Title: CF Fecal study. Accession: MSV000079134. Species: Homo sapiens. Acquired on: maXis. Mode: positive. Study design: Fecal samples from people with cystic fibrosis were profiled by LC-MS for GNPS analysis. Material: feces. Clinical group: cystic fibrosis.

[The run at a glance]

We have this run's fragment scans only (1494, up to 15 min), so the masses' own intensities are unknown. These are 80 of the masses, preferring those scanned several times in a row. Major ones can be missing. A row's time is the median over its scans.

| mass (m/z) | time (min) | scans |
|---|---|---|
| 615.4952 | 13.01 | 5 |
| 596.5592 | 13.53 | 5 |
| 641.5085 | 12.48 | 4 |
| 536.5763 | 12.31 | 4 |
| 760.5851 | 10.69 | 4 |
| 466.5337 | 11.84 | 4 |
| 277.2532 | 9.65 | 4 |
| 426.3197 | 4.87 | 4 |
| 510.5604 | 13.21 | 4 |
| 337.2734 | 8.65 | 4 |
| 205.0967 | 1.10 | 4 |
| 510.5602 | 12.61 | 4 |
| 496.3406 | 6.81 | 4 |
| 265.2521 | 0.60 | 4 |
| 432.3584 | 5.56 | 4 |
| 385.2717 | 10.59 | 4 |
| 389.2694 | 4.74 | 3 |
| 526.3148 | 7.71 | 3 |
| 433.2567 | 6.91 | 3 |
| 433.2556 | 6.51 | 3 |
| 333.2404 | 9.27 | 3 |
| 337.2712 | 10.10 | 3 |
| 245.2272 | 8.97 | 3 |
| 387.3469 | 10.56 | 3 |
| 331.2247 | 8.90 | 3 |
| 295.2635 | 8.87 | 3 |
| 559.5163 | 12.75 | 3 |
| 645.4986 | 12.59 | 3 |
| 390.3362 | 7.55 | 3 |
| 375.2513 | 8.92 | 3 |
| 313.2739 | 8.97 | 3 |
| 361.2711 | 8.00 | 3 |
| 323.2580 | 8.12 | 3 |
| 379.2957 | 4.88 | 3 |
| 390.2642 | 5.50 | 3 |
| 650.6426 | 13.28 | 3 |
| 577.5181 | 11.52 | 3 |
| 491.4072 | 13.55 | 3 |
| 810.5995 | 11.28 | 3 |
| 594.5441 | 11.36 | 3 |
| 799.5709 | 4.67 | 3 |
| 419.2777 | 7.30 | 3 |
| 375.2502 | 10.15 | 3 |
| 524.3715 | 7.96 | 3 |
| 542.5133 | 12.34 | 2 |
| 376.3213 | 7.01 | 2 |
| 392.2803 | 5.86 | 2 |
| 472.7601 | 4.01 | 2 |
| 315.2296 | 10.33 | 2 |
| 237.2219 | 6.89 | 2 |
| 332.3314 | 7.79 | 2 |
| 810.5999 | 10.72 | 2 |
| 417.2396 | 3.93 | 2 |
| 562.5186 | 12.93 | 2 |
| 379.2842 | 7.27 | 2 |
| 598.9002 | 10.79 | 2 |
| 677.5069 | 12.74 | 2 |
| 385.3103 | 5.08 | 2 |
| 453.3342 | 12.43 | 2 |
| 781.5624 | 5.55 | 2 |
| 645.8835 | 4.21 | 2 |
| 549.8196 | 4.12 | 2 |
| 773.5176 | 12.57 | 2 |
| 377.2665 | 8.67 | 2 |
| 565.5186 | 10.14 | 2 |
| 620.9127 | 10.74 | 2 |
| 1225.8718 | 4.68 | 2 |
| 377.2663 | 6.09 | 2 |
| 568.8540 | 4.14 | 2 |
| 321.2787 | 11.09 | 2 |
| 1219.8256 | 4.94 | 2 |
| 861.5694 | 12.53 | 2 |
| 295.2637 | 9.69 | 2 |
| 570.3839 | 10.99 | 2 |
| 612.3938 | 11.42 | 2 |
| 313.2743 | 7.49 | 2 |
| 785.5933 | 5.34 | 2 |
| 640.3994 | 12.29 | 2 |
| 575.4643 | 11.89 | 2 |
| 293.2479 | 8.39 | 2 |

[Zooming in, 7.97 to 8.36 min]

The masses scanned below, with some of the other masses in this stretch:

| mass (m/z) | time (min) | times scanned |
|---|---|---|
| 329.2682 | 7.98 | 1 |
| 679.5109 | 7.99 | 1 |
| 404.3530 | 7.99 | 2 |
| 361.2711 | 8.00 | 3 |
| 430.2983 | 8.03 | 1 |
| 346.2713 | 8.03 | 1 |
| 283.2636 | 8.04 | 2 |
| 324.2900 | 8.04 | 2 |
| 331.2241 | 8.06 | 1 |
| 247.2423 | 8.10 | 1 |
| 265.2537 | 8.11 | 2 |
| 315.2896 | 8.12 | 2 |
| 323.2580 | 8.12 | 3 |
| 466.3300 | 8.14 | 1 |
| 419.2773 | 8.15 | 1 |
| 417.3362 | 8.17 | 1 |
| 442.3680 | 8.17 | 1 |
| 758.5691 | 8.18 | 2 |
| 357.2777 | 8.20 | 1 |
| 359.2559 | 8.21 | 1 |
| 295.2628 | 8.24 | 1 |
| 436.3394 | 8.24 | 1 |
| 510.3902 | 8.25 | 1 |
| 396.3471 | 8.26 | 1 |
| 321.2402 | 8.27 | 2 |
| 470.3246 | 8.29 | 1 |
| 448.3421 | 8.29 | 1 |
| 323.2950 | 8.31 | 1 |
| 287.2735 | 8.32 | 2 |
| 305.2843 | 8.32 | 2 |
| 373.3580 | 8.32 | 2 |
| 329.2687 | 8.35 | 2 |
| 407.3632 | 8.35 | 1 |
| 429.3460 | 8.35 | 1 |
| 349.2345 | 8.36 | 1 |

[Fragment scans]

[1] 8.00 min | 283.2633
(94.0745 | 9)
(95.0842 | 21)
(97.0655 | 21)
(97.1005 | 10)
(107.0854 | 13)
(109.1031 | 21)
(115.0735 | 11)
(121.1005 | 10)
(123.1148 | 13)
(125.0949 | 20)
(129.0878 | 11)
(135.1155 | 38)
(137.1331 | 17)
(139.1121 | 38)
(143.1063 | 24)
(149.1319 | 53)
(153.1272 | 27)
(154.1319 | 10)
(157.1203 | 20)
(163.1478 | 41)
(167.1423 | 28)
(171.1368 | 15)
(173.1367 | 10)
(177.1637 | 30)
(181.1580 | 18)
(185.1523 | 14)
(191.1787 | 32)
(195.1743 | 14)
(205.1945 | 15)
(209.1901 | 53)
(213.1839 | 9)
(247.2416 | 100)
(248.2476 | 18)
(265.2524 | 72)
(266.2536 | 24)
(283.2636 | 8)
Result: Ion C18H35O2+, likely [M+H]+ of C18H34O2; structure open. Confidence 0.81.
Peaks:
- 283.2636 C18H35O2+ (precursor)
- 265.2524 C18H33O+ loss of H2O
- 247.2416 C18H31+ loss of 2 H2O
- 213.1839 C13H25O2+ loss of C5H10
- 209.1901 C14H25O+ loss of C4H10O
- 205.1945 C15H25+
- 195.1743 C13H23O+ loss of C5H12O
- 185.1523 C11H21O2+ loss of C7H14
- 181.1580 C12H21O+
- 171.1368 C10H19O2+
- 167.1423 C11H19O+
- 153.1272 C10H17O+
- 149.1319 C11H17+
- 143.1063 C8H15O2+
- 139.1121 C9H15O+
- 137.1331 C10H17+
- 135.1155 C10H15+
- 125.0949 C8H13O+
- 121.1005 C9H13+
- 107.0854 C8H11+
- 97.1005 C7H13+
- 97.0655 C6H9O+

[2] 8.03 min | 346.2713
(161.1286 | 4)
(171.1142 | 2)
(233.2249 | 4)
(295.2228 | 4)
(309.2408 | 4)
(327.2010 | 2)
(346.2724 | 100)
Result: Composition C20H37NNaO2+; not identified further. Another ion of the same compound would help confirm this.

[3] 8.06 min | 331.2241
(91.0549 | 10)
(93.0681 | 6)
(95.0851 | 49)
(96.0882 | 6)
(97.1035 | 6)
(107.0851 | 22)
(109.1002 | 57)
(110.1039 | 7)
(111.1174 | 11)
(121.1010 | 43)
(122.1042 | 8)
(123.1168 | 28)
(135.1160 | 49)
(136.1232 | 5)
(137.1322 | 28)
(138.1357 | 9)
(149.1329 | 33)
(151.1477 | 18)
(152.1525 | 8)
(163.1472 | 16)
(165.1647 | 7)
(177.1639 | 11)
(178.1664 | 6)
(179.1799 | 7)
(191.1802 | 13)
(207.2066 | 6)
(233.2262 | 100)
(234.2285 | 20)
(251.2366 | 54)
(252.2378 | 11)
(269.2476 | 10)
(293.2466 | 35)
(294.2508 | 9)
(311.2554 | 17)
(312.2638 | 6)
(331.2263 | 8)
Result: Small ions: 151.1477 C11H19+, 149.1329 C11H17+, 137.1322 C10H17+, 135.1160 C10H15+, 123.1168 C9H15+, 121.1010 C9H13+, 111.1174 C8H15+, 107.0851 C8H11+, 95.0851 C7H11+, 91.0549 C7H7+. Ranked ion formulas (unconfirmed): C19H32NaO3+ 0.29.

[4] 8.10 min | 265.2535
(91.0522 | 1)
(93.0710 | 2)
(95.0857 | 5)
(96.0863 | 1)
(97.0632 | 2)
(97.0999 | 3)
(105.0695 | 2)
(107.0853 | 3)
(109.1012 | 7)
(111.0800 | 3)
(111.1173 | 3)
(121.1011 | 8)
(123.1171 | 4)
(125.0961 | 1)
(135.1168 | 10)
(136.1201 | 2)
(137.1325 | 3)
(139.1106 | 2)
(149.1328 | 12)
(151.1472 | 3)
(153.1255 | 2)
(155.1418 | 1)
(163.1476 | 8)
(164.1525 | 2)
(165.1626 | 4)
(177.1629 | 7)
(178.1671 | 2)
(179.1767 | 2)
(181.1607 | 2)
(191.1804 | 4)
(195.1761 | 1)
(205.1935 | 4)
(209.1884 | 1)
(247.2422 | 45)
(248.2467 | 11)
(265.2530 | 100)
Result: Elutes with scan 1, and the two masses fit one molecule, C18H34O2, as [M+H]+ there and [M+H-H2O]+ here. The ion is then C18H33O+.
Peaks:
- 265.2530 C18H33O+ (precursor)
- 247.2422 C18H31+ loss of H2O
- 205.1935 C15H25+ loss of C3H8O
- 191.1804 C14H23+ loss of C4H10O
- 177.1629 C13H21+ loss of C5H12O
- 165.1626 C12H21+
- 163.1476 C12H19+
- 151.1472 C11H19+
- 149.1328 C11H17+
- 139.1106 C9H15O+
- 137.1325 C10H17+
- 135.1168 C10H15+
- 123.1171 C9H15+
- 121.1011 C9H13+
- 111.1173 C8H15+
- 111.0800 C7H11O+
- 109.1012 C8H13+
- 107.0853 C8H11+
- 97.0999 C7H13+
- 95.0857 C7H11+

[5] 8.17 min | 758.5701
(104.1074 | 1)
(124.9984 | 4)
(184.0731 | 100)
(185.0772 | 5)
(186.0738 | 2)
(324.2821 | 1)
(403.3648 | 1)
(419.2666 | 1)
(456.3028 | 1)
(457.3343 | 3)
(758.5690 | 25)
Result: phosphatidylcholine; PC 34:2; C42H80NO8P; [M+H]+. Only the total of carbons and double bonds is known.
Peaks:
- 758.5690 C42H81NO8P+ (precursor)
- 184.0731 C5H15NO4P+

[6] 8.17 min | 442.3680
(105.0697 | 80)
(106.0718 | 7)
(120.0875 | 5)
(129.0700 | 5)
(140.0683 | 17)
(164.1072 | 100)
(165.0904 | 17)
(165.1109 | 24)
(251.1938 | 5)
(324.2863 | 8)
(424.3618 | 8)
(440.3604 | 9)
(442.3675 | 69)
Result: Ranked ion formulas (unconfirmed): C29H48NO2+ 0.68. If right, neutral C29H47NO2, [M+H]+. If C29H48NO2+: fragment formulas: 165.0904 C10H13O2+, 164.1072 C10H14NO+, 129.0700 C10H9+, 105.0697 C8H9+.

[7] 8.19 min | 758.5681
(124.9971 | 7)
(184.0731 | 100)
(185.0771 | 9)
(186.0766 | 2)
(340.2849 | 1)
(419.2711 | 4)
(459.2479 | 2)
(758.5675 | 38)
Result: Lipid: PC 34:2 (C42H80NO8P, [M+H]+). Only the total of carbons and double bonds is known.
Peaks:
- 758.5675 C42H81NO8P+ (precursor)
- 184.0731 C5H15NO4P+

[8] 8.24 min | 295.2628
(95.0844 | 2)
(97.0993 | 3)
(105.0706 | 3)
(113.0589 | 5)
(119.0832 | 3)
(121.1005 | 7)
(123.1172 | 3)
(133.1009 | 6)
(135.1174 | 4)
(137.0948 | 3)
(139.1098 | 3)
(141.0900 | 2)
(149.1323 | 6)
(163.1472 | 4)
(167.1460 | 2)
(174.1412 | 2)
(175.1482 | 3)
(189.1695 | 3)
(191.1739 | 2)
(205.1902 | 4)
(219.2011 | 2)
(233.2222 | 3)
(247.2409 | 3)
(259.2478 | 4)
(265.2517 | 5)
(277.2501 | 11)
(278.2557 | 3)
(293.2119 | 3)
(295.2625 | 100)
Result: Composition C19H35O2+; not identified further. Confidence 0.99.
Peaks:
- 295.2625 C19H35O2+ (precursor)
- 265.2517 C18H33O+ loss of CH2O
- 247.2409 C18H31+ loss of CH4O2
- 163.1472 C12H19+
- 149.1323 C11H17+
- 141.0900 C8H13O2+
- 137.0948 C9H13O+
- 135.1174 C10H15+
- 133.1009 C10H13+
- 123.1172 C9H15+
- 121.1005 C9H13+
- 113.0589 C6H9O2+
- 105.0706 C8H9+
- 95.0844 C7H11+

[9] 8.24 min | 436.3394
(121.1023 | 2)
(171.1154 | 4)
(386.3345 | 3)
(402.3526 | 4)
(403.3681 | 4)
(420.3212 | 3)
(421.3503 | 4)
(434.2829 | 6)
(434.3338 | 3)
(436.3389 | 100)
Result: Composition C24H47NNaO4+; not identified further. Another ion of the same compound would help confirm this.

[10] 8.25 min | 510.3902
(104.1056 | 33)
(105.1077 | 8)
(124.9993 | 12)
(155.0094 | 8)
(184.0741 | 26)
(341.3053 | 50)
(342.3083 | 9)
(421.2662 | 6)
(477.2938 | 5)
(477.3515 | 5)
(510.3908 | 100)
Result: Ion C26H57NO6P+, likely [M+H]+ of C26H56NO6P; structure open. Confidence 0.86. Likely class: Glycerophospholipids. A better scan would help confirm this.
Peaks:
- 510.3908 C26H57NO6P+ (precursor)
- 341.3053 C21H41O3+
- 184.0741 C5H15NO4P+
- 155.0094 C3H8O5P+
- 124.9993 C2H6O4P+

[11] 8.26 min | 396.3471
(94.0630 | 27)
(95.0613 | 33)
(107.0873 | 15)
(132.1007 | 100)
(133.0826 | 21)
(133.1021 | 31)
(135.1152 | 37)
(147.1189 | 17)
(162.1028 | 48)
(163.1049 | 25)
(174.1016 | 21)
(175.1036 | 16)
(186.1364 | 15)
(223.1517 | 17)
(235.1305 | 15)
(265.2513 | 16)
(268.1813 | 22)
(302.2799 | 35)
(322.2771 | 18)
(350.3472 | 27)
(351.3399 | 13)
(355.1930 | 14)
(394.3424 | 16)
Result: Ion C24H46NO3+, likely [M+H]+ of C24H45NO3; structure open.

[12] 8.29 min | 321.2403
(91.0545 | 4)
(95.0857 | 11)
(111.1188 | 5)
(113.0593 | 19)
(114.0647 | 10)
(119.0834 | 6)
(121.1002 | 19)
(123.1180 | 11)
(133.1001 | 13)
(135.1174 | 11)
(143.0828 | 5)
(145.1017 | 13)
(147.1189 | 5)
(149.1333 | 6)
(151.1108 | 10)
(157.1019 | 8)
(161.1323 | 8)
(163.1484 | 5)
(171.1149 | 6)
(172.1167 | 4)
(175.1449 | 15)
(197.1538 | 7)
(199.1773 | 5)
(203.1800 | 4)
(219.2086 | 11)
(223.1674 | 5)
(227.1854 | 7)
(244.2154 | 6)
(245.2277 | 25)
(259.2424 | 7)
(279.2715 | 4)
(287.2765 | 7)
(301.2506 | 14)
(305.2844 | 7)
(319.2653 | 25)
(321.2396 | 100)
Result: Tentative composition C20H33O3+. Confidence 0.66.
Peaks:
- 321.2396 C20H33O3+ (precursor)
- 259.2424 C19H31+ loss of CH2O3
- 245.2277 C18H29+ loss of C2H4O3
- 223.1674 C14H23O2+ loss of C6H10O
- 203.1800 C15H23+
- 197.1538 C12H21O2+
- 163.1484 C12H19+
- 161.1323 C12H17+
- 157.1019 C12H13+
- 151.1108 C10H15O+
- 149.1333 C11H17+
- 145.1017 C11H13+
- 135.1174 C10H15+
- 133.1001 C10H13+
- 121.1002 C9H13+
- 113.0593 C6H9O2+
- 95.0857 C7H11+
- 91.0545 C7H7+

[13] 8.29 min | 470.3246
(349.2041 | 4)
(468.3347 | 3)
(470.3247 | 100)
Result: Composition C27H45NNaO4+; not identified further. Another ion of the same compound would help confirm this.

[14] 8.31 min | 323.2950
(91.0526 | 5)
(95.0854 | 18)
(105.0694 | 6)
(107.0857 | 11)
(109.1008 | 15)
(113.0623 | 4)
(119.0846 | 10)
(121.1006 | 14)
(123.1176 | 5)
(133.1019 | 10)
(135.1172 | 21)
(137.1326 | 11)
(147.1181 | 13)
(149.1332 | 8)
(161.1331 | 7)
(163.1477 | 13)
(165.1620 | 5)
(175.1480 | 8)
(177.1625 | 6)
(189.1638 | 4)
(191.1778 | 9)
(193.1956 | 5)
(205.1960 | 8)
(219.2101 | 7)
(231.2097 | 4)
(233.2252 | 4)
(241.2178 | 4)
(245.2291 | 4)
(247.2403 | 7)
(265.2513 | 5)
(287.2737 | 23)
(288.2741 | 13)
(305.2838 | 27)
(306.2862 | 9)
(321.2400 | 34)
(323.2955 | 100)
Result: Composition C21H39O2+; not identified further. Confidence 0.97.
Peaks:
- 323.2955 C21H39O2+ (precursor)
- 305.2838 C21H37O+ loss of H2O
- 287.2737 C21H35+ loss of 2 H2O
- 265.2513 C18H33O+ loss of C3H6O
- 247.2403 C18H31+ loss of C3H8O2
- 233.2252 C17H29+ loss of C4H10O2
- 219.2101 C16H27+
- 205.1960 C15H25+
- 193.1956 C14H25+
- 177.1625 C13H21+
- 175.1480 C13H19+
- 163.1477 C12H19+
- 161.1331 C12H17+
- 149.1332 C11H17+
- 137.1326 C10H17+
- 135.1172 C10H15+
- 133.1019 C10H13+
- 123.1176 C9H15+
- 121.1006 C9H13+
- 119.0846 C9H11+
- 109.1008 C8H13+
- 107.0857 C8H11+
- 105.0694 C8H9+
- 95.0854 C7H11+

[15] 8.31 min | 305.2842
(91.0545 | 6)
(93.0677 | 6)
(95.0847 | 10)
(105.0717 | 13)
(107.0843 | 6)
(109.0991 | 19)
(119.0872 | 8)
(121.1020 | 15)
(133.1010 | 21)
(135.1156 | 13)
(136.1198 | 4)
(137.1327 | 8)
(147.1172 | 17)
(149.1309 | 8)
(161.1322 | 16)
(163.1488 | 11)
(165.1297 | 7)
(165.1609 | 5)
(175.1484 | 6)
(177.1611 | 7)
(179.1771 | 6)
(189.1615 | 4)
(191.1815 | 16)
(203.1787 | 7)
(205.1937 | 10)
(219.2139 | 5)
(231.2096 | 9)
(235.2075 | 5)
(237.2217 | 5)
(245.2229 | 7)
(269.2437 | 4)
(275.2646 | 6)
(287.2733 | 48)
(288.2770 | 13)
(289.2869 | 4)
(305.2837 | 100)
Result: Composition C21H37O+; not identified further. Confidence 0.99.
Peaks:
- 305.2837 C21H37O+ (precursor)
- 287.2733 C21H35+ loss of H2O
- 237.2217 C16H29O+ loss of C5H8
- 231.2096 C17H27+ loss of C4H10O
- 205.1937 C15H25+
- 203.1787 C15H23+
- 175.1484 C13H19+
- 163.1488 C12H19+
- 161.1322 C12H17+
- 147.1172 C11H15+
- 137.1327 C10H17+
- 135.1156 C10H15+
- 133.1010 C10H13+
- 121.1020 C9H13+
- 107.0843 C8H11+
- 95.0847 C7H11+
- 91.0545 C7H7+

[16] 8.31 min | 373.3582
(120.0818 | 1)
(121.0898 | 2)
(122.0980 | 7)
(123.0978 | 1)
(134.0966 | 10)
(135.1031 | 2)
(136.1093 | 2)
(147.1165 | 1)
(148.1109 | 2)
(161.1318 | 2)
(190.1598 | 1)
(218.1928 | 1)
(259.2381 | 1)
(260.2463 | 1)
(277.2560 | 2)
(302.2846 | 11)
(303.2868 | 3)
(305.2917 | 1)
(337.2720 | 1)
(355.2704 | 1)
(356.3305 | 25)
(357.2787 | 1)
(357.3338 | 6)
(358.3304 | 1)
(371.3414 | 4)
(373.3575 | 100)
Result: Composition C25H45N2+; not identified further. Confidence 0.99.
Peaks:
- 373.3575 C25H45N2+ (precursor)
- 356.3305 C25H42N+ loss of NH3
- 302.2846 C21H36N+ loss of C4H9N
- 190.1598 C13H20N+
- 161.1318 C12H17+
- 148.1109 C10H14N+
- 147.1165 C11H15+
- 134.0966 C9H12N+

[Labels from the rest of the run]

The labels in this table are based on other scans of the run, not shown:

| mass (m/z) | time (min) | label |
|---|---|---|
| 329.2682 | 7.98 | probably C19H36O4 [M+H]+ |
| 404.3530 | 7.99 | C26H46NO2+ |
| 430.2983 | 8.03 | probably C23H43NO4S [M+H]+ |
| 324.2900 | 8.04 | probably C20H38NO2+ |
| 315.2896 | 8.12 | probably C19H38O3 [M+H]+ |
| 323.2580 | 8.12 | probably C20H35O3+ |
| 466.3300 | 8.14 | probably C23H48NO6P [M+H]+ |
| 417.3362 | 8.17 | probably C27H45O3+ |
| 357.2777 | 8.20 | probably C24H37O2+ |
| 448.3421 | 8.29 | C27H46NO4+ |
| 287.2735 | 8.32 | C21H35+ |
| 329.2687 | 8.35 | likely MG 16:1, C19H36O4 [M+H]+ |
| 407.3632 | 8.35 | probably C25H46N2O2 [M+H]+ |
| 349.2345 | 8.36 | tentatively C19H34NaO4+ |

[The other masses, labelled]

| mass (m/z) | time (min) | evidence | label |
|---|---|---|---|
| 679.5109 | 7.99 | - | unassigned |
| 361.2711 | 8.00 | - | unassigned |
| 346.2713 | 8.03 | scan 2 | probably C20H37NNaO2+ |
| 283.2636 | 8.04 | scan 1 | probably C18H34O2 [M+H]+ |
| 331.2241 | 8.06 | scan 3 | unassigned |
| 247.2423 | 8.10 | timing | probably [M+H-2H2O]+ of the molecule that gives 283.2636 (C18H34O2) |
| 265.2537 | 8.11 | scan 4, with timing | probably [M+H-H2O]+ of the molecule that gives 283.2636 (C18H34O2) |
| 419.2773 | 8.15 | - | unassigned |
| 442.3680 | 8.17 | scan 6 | unassigned |
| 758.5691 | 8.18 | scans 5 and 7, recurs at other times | PC 34:2, C42H80NO8P [M+H]+ (perhaps background, or a peak's tail) |
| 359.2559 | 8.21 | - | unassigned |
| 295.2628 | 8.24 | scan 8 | C19H35O2+ |
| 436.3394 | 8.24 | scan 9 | probably C24H47NNaO4+ |
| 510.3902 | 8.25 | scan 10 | probably C26H56NO6P [M+H]+ |
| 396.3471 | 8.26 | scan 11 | probably C24H45NO3 [M+H]+ |
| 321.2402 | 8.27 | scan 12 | tentatively C20H33O3+ |
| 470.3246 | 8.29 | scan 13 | probably C27H45NNaO4+ |
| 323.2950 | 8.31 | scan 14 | C21H39O2+ |
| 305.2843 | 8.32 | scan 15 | C21H37O+ |
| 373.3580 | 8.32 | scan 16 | C25H45N2+ |
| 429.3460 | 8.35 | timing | probably [M+Na]+ of the molecule that gives 407.3632 (C25H46N2O2) |

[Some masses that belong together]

- At 8.04 min, 3 masses probably come from one molecule, C18H34O2: 283.2636 [M+H]+, 265.2537 [M+H-H2O]+ and 247.2423 [M+H-2H2O]+.
- At 8.35 min, 2 masses probably come from one molecule, C25H46N2O2: 407.3632 [M+H]+ and 429.3460 [M+Na]+.